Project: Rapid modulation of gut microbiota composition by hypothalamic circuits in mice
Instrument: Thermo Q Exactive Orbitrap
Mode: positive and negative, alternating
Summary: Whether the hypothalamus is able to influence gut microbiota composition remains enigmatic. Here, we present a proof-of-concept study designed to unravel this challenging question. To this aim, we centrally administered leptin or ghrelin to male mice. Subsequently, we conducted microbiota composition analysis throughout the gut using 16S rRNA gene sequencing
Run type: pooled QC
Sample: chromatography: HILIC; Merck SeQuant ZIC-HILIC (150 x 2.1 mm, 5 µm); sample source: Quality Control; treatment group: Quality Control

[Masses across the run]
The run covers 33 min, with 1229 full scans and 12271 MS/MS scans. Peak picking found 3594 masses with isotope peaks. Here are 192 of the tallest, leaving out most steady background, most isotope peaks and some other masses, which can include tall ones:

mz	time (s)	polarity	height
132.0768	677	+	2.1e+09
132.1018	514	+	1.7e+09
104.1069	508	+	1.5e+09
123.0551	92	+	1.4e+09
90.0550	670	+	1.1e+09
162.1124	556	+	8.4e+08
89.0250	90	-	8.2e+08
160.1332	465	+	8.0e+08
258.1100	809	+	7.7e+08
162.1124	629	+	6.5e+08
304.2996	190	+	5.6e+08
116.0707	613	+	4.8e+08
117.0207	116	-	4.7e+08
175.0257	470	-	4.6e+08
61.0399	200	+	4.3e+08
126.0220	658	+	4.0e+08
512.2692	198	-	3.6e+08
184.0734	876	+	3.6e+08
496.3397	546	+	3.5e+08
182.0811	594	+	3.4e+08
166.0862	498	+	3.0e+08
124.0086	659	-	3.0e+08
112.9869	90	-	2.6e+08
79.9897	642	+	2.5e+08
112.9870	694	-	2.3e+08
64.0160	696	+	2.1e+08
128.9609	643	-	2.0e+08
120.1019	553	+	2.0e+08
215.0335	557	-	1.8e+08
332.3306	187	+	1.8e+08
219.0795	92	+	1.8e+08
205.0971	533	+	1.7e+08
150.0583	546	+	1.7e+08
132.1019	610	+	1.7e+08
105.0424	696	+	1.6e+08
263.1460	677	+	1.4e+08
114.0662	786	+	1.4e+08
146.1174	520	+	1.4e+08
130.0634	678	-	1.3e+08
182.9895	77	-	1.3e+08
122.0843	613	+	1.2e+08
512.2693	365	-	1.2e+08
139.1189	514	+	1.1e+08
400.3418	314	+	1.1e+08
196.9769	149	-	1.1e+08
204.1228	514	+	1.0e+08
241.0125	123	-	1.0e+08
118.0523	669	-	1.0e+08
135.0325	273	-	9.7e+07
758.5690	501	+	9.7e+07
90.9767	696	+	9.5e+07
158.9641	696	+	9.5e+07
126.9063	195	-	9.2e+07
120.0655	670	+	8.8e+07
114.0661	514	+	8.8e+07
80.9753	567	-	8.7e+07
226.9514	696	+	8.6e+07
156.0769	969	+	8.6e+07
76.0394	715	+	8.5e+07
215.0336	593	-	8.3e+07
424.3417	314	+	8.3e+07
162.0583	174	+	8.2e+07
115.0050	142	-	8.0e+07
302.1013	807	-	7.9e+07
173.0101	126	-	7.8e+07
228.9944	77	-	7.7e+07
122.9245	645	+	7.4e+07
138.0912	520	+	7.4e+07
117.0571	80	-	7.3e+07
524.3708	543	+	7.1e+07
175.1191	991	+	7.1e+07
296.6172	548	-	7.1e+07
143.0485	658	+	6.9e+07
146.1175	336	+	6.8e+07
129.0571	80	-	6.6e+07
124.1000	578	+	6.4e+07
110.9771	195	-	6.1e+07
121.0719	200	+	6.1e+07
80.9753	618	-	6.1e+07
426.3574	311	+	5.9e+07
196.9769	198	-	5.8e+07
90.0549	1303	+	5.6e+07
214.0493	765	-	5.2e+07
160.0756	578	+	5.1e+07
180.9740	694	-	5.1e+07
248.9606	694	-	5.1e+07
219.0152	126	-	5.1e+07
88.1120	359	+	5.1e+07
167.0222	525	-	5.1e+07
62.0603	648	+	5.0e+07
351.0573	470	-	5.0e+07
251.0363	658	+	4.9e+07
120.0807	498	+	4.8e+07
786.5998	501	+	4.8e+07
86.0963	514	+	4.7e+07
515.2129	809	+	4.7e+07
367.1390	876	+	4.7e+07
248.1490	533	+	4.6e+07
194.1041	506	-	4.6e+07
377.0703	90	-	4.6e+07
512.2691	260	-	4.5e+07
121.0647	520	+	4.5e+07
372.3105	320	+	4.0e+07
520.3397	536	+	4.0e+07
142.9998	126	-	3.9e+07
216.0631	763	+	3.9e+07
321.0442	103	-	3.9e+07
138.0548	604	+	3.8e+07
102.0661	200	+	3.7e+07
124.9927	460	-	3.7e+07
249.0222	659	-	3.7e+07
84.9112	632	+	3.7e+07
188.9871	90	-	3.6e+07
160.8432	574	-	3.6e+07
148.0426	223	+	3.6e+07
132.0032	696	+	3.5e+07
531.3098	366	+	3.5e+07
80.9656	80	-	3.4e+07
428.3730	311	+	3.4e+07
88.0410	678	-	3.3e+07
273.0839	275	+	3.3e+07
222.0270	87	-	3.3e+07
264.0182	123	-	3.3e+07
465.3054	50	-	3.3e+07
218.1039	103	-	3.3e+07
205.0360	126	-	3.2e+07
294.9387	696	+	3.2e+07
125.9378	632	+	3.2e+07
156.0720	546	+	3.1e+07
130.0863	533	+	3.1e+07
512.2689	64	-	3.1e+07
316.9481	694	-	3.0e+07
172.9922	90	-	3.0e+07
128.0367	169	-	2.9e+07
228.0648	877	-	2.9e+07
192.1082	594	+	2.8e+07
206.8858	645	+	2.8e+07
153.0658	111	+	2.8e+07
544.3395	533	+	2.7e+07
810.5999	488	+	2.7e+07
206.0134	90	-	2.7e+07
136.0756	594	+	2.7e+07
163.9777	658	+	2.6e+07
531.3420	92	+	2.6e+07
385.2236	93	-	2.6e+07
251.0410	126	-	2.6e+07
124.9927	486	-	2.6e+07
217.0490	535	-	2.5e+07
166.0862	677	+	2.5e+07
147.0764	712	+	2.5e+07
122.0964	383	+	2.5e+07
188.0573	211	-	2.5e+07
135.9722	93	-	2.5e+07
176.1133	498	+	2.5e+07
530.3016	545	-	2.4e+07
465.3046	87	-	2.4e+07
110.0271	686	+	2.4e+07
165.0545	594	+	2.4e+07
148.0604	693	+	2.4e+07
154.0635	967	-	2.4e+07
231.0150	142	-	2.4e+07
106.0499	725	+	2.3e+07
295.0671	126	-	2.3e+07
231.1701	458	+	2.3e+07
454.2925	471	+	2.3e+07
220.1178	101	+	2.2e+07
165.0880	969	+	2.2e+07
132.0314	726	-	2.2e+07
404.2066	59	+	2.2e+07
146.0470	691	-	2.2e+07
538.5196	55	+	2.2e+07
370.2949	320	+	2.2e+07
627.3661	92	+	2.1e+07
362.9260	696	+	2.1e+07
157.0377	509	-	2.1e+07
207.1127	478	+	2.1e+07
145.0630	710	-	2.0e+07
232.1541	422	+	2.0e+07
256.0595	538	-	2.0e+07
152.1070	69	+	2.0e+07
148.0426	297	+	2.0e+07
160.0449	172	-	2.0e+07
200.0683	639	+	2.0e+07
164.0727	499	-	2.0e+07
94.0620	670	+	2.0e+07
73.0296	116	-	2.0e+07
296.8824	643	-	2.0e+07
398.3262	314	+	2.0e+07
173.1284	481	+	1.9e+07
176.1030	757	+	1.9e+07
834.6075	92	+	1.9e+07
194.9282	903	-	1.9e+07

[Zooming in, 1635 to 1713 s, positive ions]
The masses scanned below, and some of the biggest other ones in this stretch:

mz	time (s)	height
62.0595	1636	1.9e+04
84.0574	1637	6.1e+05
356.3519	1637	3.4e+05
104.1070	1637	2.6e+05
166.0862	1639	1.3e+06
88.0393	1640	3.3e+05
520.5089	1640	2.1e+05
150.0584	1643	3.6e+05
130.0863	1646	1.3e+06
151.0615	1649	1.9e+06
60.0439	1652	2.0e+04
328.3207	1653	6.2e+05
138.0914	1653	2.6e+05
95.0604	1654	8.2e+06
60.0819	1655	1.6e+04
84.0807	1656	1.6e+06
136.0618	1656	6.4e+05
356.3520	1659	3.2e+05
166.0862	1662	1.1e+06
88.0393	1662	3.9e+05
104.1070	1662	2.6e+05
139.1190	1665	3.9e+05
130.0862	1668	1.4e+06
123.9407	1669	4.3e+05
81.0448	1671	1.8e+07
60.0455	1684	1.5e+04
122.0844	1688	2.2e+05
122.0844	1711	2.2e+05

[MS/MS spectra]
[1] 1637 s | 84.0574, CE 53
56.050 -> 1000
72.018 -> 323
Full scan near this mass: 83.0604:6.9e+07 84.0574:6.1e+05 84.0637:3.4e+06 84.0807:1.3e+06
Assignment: Ion formula probably C3H6N3+. The spectrum may be mixed.

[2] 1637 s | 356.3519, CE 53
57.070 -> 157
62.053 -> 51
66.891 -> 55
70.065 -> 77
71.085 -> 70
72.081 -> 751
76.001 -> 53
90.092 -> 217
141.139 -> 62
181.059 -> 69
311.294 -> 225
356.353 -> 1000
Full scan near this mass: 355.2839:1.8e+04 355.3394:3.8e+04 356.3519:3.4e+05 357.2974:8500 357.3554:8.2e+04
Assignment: C22H46NO2+; most likely C22H45NO2 as [M+H]+. No structure assigned. Confidence 0.98. Likely class: Fatty Acyls.
Ranked candidates for C22H45NO2 [M+H]+:
  0.28 2-(dimethylamino)ethyl octadecanoate, CCCCCCCCCCCCCCCCCC(=O)OCCN(C)C
  0.04 1-(dimethylamino)ethyl octadecanoate, CCCCCCCCCCCCCCCCCC(=O)OC(C)N(C)C
  0.68 not listed
Assigned peaks:
  57.070 C4H9+
  70.065 C4H8N+
  71.085 C5H11+
  72.081 C4H10N+
  90.092 C4H12NO+
  311.294 C20H39O2+ (C2H7N lost)
  356.353 C22H46NO2+ precursor

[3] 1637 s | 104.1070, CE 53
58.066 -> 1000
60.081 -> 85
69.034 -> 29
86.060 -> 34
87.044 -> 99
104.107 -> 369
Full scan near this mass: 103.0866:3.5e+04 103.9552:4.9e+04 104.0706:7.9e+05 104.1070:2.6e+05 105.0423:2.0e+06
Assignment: Ion formula C5H14NO+; adduct and structure open. Confidence 1.00. Likely class: Organonitrogen compounds.
Assigned peaks:
  58.066 C3H8N+ (C2H6O lost)
  60.081 C3H10N+ (C2H4O lost)
  104.107 C5H14NO+ precursor

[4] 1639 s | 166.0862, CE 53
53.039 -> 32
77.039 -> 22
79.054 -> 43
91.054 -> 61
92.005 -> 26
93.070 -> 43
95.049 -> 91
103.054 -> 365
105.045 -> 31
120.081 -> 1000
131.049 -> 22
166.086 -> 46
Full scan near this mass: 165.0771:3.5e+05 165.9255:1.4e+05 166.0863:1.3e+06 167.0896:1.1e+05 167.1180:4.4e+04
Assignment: [M+H]+, C9H11NO2, NC(Cc1ccccc1)C(=O)O, Phenylalanine [level 2]. Class: Organic acids and derivatives > Carboxylic acids and derivatives.
Assigned peaks:
  53.039 C4H5+
  79.054 C6H7+ (C3H5NO2 lost)
  91.054 C7H7+ benzyl/tropylium
  93.070 C7H9+ (C2H3NO2 lost)
  95.049 C6H7O+ (C3H5NO lost)
  103.054 C8H7+ (CH5NO2 lost)
  120.081 C8H10N+ phenylalanine immonium
  166.086 C9H12NO2+ precursor

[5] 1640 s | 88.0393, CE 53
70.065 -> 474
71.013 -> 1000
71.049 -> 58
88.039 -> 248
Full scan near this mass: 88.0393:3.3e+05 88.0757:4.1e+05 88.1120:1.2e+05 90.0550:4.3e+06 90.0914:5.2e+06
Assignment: Ion formula C3H6NO2+; adduct and structure open. Confidence 1.00.
Assigned peaks:
  71.013 C3H3O2+ (NH3 lost)
  88.039 C3H6NO2+ precursor

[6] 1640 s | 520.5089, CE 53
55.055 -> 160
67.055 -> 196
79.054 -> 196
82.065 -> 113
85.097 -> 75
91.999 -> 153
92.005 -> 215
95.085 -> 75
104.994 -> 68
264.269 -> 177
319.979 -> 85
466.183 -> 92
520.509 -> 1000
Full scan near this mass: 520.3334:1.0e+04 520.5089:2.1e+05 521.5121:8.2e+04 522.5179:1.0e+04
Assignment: [M+H-H2O]+ of Cer 18:1;O2/16:0, C34H67NO3 (rule-based lipid annotation).
Assigned peaks:
  55.055 C4H7+
  67.055 C5H7+
  79.054 C6H7+
  82.065 C5H8N+
  95.085 C7H11+
  264.269 C18H34N+
  520.509 C34H66NO2+ precursor

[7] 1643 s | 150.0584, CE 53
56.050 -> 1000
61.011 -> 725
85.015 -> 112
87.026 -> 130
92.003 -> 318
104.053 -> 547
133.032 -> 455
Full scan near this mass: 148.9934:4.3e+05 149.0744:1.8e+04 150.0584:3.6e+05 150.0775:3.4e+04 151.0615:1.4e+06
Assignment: [M+H]+ of Methionine (C5H11NO2S); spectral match. CSCCC(N)C(=O)O. Class: Organic acids and derivatives / Carboxylic acids and derivatives.
Assigned peaks:
  56.050 C3H6N+ (C2H6O2S lost)
  61.011 C2H5S+ (C3H7NO2 lost)
  87.026 C4H7S+ (CH5NO2 lost)
  104.053 C4H10NS+ (CH2O2 lost)
  133.032 C5H9O2S+ (NH3 lost)

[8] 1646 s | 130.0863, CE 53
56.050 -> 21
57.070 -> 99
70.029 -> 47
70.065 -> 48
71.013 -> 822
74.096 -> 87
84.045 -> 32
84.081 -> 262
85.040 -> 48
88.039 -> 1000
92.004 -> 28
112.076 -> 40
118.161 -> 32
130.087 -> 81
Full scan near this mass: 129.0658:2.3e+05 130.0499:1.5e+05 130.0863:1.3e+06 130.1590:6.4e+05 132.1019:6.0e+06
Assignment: Ion formula C6H12NO2+; adduct and structure open. Confidence 1.00.
Assigned peaks:
  57.070 C4H9+ (C2H3NO2 lost)
  70.029 C3H4NO+ (C3H8O lost)
  70.065 C4H8N+ (C2H4O2 lost)
  71.013 C3H3O2+ (C3H9N lost)
  74.096 C4H12N+ (C2O2 lost)
  84.081 C5H10N+ (CH2O2 lost)
  88.039 C3H6NO2+ (C3H6 lost)
  130.087 C6H12NO2+ precursor

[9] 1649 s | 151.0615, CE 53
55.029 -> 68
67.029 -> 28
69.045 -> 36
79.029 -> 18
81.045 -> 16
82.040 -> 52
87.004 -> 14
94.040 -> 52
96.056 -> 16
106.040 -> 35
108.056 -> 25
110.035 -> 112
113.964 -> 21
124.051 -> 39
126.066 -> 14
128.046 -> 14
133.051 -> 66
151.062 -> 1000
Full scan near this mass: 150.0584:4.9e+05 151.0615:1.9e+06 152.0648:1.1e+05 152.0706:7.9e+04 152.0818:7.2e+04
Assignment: Ion formula C6H7N4O+; adduct and structure open. Confidence 1.00. Likely class: Imidazopyrimidines.
Assigned peaks:
  55.029 C2H3N2+ (C4H4N2O lost)
  67.029 C3H3N2+ (C3H4N2O lost)
  69.045 C3H5N2+ (C3H2N2O lost)
  79.029 C4H3N2+ (C2H4N2O lost)
  81.045 C4H5N2+ (C2H2N2O lost)
  82.040 C3H4N3+ (C3H3NO lost)
  94.040 C4H4N3+ (C2H3NO lost)
  96.056 C4H6N3+ (C2HNO lost)
  106.040 C5H4N3+ (CH3NO lost)
  108.056 C5H6N3+ (HNCO lost)
  110.035 C4H4N3O+ (C2H3N lost)
  124.051 C5H6N3O+ (HCN lost)
  133.051 C6H5N4+ (H2O lost)
  151.062 C6H7N4O+ precursor

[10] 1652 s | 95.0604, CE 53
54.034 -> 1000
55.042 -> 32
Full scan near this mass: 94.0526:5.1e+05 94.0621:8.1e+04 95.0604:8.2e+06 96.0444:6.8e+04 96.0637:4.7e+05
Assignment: Ion formula C5H7N2+; adduct and structure open. Confidence 1.00.
Assigned peaks:
  54.034 C3H4N+ (C2H3N lost)

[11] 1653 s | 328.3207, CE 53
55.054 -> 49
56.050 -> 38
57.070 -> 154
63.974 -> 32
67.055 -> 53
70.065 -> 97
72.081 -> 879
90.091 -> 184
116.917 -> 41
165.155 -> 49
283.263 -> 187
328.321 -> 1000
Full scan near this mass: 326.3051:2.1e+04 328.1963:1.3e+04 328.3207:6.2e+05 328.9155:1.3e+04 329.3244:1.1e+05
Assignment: C20H42NO2+; most likely C20H41NO2 as [M+H]+. No structure assigned. Confidence 0.97. Likely class: Fatty Acyls.
Ranked candidates for C20H41NO2 [M+H]+:
  0.16 2-(dimethylamino)ethyl hexadecanoate, CCCCCCCCCCCCCCCC(=O)OCCN(C)C
  0.09 1-(dimethylamino)ethyl hexadecanoate, CCCCCCCCCCCCCCCC(=O)OC(C)N(C)C
  0.75 not listed
Assigned peaks:
  55.054 C4H7+
  56.050 C3H6N+
  57.070 C4H9+
  67.055 C5H7+
  70.065 C4H8N+
  72.081 C4H10N+
  90.091 C4H12NO+
  283.263 C18H35O2+ (C2H7N lost)
  328.321 C20H42NO2+ precursor

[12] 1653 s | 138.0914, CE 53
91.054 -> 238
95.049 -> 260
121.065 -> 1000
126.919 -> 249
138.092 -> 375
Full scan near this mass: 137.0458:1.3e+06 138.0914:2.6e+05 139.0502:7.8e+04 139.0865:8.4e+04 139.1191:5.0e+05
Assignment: Ion formula C8H12NO+; adduct and structure open. Confidence 1.00.
Assigned peaks:
  91.054 C7H7+ (CH5NO lost)
  95.049 C6H7O+ (C2H5N lost)
  121.065 C8H9O+ (NH3 lost)
  138.092 C8H12NO+ precursor

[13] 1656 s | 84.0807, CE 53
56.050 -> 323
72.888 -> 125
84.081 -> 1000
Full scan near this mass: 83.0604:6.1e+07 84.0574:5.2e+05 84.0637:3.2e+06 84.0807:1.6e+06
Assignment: Ion formula C5H10N+; adduct and structure open. Possibly formed in the source. Confidence 1.00.
Assigned peaks:
  56.050 C3H6N+ (C2H4 lost)
  84.081 C5H10N+ precursor

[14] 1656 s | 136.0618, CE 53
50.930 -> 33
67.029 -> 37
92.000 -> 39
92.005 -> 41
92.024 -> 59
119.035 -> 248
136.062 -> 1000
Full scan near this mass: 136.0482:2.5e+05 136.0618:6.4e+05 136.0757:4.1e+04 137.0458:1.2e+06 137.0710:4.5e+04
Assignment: Ion formula C5H6N5+; adduct and structure open. Confidence 1.00. Likely class: Imidazopyrimidines.
Assigned peaks:
  67.029 C3H3N2+ (C2H3N3 lost)
  92.024 C4H2N3+ (CH4N2 lost)
  119.035 C5H3N4+ (NH3 lost)
  136.062 C5H6N5+ precursor

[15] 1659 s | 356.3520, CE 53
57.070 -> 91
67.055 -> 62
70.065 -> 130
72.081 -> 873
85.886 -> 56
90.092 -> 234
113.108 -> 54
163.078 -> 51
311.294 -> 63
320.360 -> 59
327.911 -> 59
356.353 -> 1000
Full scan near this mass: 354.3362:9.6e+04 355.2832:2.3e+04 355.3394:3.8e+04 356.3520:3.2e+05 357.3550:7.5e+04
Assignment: C22H46NO2+; most likely C22H45NO2 as [M+H]+. No structure assigned. Confidence 0.98. Likely class: Fatty Acyls.
Ranked candidates for C22H45NO2 [M+H]+:
  0.28 2-(dimethylamino)ethyl octadecanoate, CCCCCCCCCCCCCCCCCC(=O)OCCN(C)C
  0.04 1-(dimethylamino)ethyl octadecanoate, CCCCCCCCCCCCCCCCCC(=O)OC(C)N(C)C
  0.68 not listed
Assigned peaks:
  57.070 C4H9+
  67.055 C5H7+
  70.065 C4H8N+
  72.081 C4H10N+
  90.092 C4H12NO+
  311.294 C20H39O2+ (C2H7N lost)
  356.353 C22H46NO2+ precursor

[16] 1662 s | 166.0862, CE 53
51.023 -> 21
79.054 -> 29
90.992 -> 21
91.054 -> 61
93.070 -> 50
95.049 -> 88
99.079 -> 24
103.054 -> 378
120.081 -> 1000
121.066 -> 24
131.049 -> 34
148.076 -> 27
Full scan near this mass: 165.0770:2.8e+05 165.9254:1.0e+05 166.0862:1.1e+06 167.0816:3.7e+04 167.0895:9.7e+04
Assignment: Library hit: Phenylalanine; C9H11NO2; [M+H]+; NC(Cc1ccccc1)C(=O)O. (Organic acids and derivatives / Carboxylic acids and derivatives).
Assigned peaks:
  79.054 C6H7+ (C3H5NO2 lost)
  91.054 C7H7+ benzyl/tropylium
  93.070 C7H9+ (C2H3NO2 lost)
  95.049 C6H7O+ (C3H5NO lost)
  103.054 C8H7+ (CH5NO2 lost)
  120.081 C8H10N+ phenylalanine immonium

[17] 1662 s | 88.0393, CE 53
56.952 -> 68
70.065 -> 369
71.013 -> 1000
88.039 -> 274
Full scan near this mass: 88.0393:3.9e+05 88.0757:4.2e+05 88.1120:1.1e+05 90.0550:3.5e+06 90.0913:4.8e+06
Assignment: Ion formula C3H6NO2+; adduct and structure open. Confidence 1.00.
Assigned peaks:
  71.013 C3H3O2+ (NH3 lost)
  88.039 C3H6NO2+ precursor

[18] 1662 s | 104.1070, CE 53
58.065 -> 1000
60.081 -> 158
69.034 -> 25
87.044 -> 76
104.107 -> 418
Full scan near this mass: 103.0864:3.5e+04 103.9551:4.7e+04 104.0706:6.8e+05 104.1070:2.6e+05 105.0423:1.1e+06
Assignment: Ion formula C5H14NO+; adduct and structure open. Confidence 1.00. Likely class: Organonitrogen compounds.
Assigned peaks:
  58.065 C3H8N+ (C2H6O lost)
  60.081 C3H10N+ (C2H4O lost)
  104.107 C5H14NO+ precursor

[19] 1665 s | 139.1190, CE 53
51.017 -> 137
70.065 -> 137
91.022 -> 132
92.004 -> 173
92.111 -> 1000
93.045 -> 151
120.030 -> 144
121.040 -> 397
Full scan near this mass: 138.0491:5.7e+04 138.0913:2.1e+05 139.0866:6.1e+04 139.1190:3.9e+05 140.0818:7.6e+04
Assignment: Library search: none. Formula: undetermined.

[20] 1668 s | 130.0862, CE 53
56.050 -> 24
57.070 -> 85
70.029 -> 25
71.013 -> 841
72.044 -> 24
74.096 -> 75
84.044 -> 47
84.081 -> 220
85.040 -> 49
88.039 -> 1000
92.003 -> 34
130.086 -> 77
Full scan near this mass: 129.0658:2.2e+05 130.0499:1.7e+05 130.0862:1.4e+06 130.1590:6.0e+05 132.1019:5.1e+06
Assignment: Ion formula C6H12NO2+; adduct and structure open. Confidence 1.00.
Assigned peaks:
  57.070 C4H9+ (C2H3NO2 lost)
  71.013 C3H3O2+ (C3H9N lost)
  74.096 C4H12N+ (C2O2 lost)
  84.044 C4H6NO+ (C2H6O lost)
  84.081 C5H10N+ (CH2O2 lost)
  88.039 C3H6NO2+ (C3H6 lost)
  130.086 C6H12NO2+ precursor

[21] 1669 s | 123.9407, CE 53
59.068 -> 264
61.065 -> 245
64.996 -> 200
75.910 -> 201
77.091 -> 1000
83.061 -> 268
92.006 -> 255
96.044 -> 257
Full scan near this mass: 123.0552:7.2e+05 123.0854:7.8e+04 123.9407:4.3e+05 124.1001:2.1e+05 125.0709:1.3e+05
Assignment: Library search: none. Formula: undetermined.

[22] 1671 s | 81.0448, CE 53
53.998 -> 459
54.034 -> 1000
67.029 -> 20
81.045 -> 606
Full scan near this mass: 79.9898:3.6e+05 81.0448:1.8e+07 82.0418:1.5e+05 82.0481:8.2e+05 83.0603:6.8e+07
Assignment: C4H5N2+; most likely C4H4N2 as [M+H]+. No structure assigned. Confidence 0.90.
Assigned peaks:
  54.034 C3H4N+ (HCN lost)
  81.045 C4H5N2+ precursor

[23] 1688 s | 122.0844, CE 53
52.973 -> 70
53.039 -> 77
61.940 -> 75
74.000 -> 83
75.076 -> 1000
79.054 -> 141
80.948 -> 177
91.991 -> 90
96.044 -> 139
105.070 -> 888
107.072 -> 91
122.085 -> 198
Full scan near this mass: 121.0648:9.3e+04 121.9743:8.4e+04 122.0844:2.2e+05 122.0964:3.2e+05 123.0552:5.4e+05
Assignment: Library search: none. Formula: undetermined. Low-mass fragments fit 79.054 C6H7+, 53.039 C4H5+. The spectrum may be mixed.

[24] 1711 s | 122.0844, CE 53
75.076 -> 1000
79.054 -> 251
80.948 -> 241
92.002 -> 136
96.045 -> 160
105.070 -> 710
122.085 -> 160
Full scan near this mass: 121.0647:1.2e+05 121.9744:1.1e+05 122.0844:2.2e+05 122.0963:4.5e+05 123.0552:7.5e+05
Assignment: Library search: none. Formula: undetermined. Low-mass fragments fit 79.054 C6H7+. The spectrum may be mixed.

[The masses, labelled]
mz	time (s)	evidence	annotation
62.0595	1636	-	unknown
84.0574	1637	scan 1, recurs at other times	tentatively C3H6N3+ (the spectrum may be mixed) (perhaps background, or a peak's tail)
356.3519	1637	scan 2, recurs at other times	probably C22H45NO2 [M+H]+ (perhaps background, or a peak's tail)
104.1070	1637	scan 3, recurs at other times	C5H14NO+ (perhaps background, or a peak's tail)
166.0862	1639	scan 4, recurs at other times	putatively Phenylalanine, C9H11NO2 [M+H]+ (perhaps background, or a peak's tail)
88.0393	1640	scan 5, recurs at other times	C3H6NO2+ (perhaps background, or a peak's tail)
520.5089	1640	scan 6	Cer 18:1;O2/16:0, C34H67NO3 [M+H-H2O]+
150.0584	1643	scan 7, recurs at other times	putatively Methionine, C5H11NO2S [M+H]+ (perhaps background, or a peak's tail)
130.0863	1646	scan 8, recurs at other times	C6H12NO2+ (perhaps background, or a peak's tail)
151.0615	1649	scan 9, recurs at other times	C6H7N4O+ (perhaps background, or a peak's tail)
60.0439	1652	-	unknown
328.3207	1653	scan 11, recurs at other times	probably C20H41NO2 [M+H]+ (perhaps background, or a peak's tail)
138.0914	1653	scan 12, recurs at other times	C8H12NO+ (perhaps background, or a peak's tail)
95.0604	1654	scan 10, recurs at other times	C5H7N2+ (perhaps background, or a peak's tail)
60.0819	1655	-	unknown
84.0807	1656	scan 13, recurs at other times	C5H10N+ (perhaps background, or a peak's tail)
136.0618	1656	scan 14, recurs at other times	C5H6N5+ (perhaps background, or a peak's tail)
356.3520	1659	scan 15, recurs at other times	probably C22H45NO2 [M+H]+ (perhaps background, or a peak's tail)
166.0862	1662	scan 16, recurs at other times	putatively Phenylalanine, C9H11NO2 [M+H]+ (perhaps background, or a peak's tail)
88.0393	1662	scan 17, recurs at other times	C3H6NO2+ (perhaps background, or a peak's tail)
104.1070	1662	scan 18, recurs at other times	C5H14NO+ (perhaps background, or a peak's tail)
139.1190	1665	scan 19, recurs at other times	unknown (perhaps background, or a peak's tail)
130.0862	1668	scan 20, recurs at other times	C6H12NO2+ (perhaps background, or a peak's tail)
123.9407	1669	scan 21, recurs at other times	unknown (perhaps background, or a peak's tail)
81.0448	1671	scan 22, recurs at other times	probably C4H4N2 [M+H]+ (perhaps background, or a peak's tail)
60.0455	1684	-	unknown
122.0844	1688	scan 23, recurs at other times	unknown (perhaps background, or a peak's tail)
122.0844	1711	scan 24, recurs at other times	unknown (perhaps background, or a peak's tail)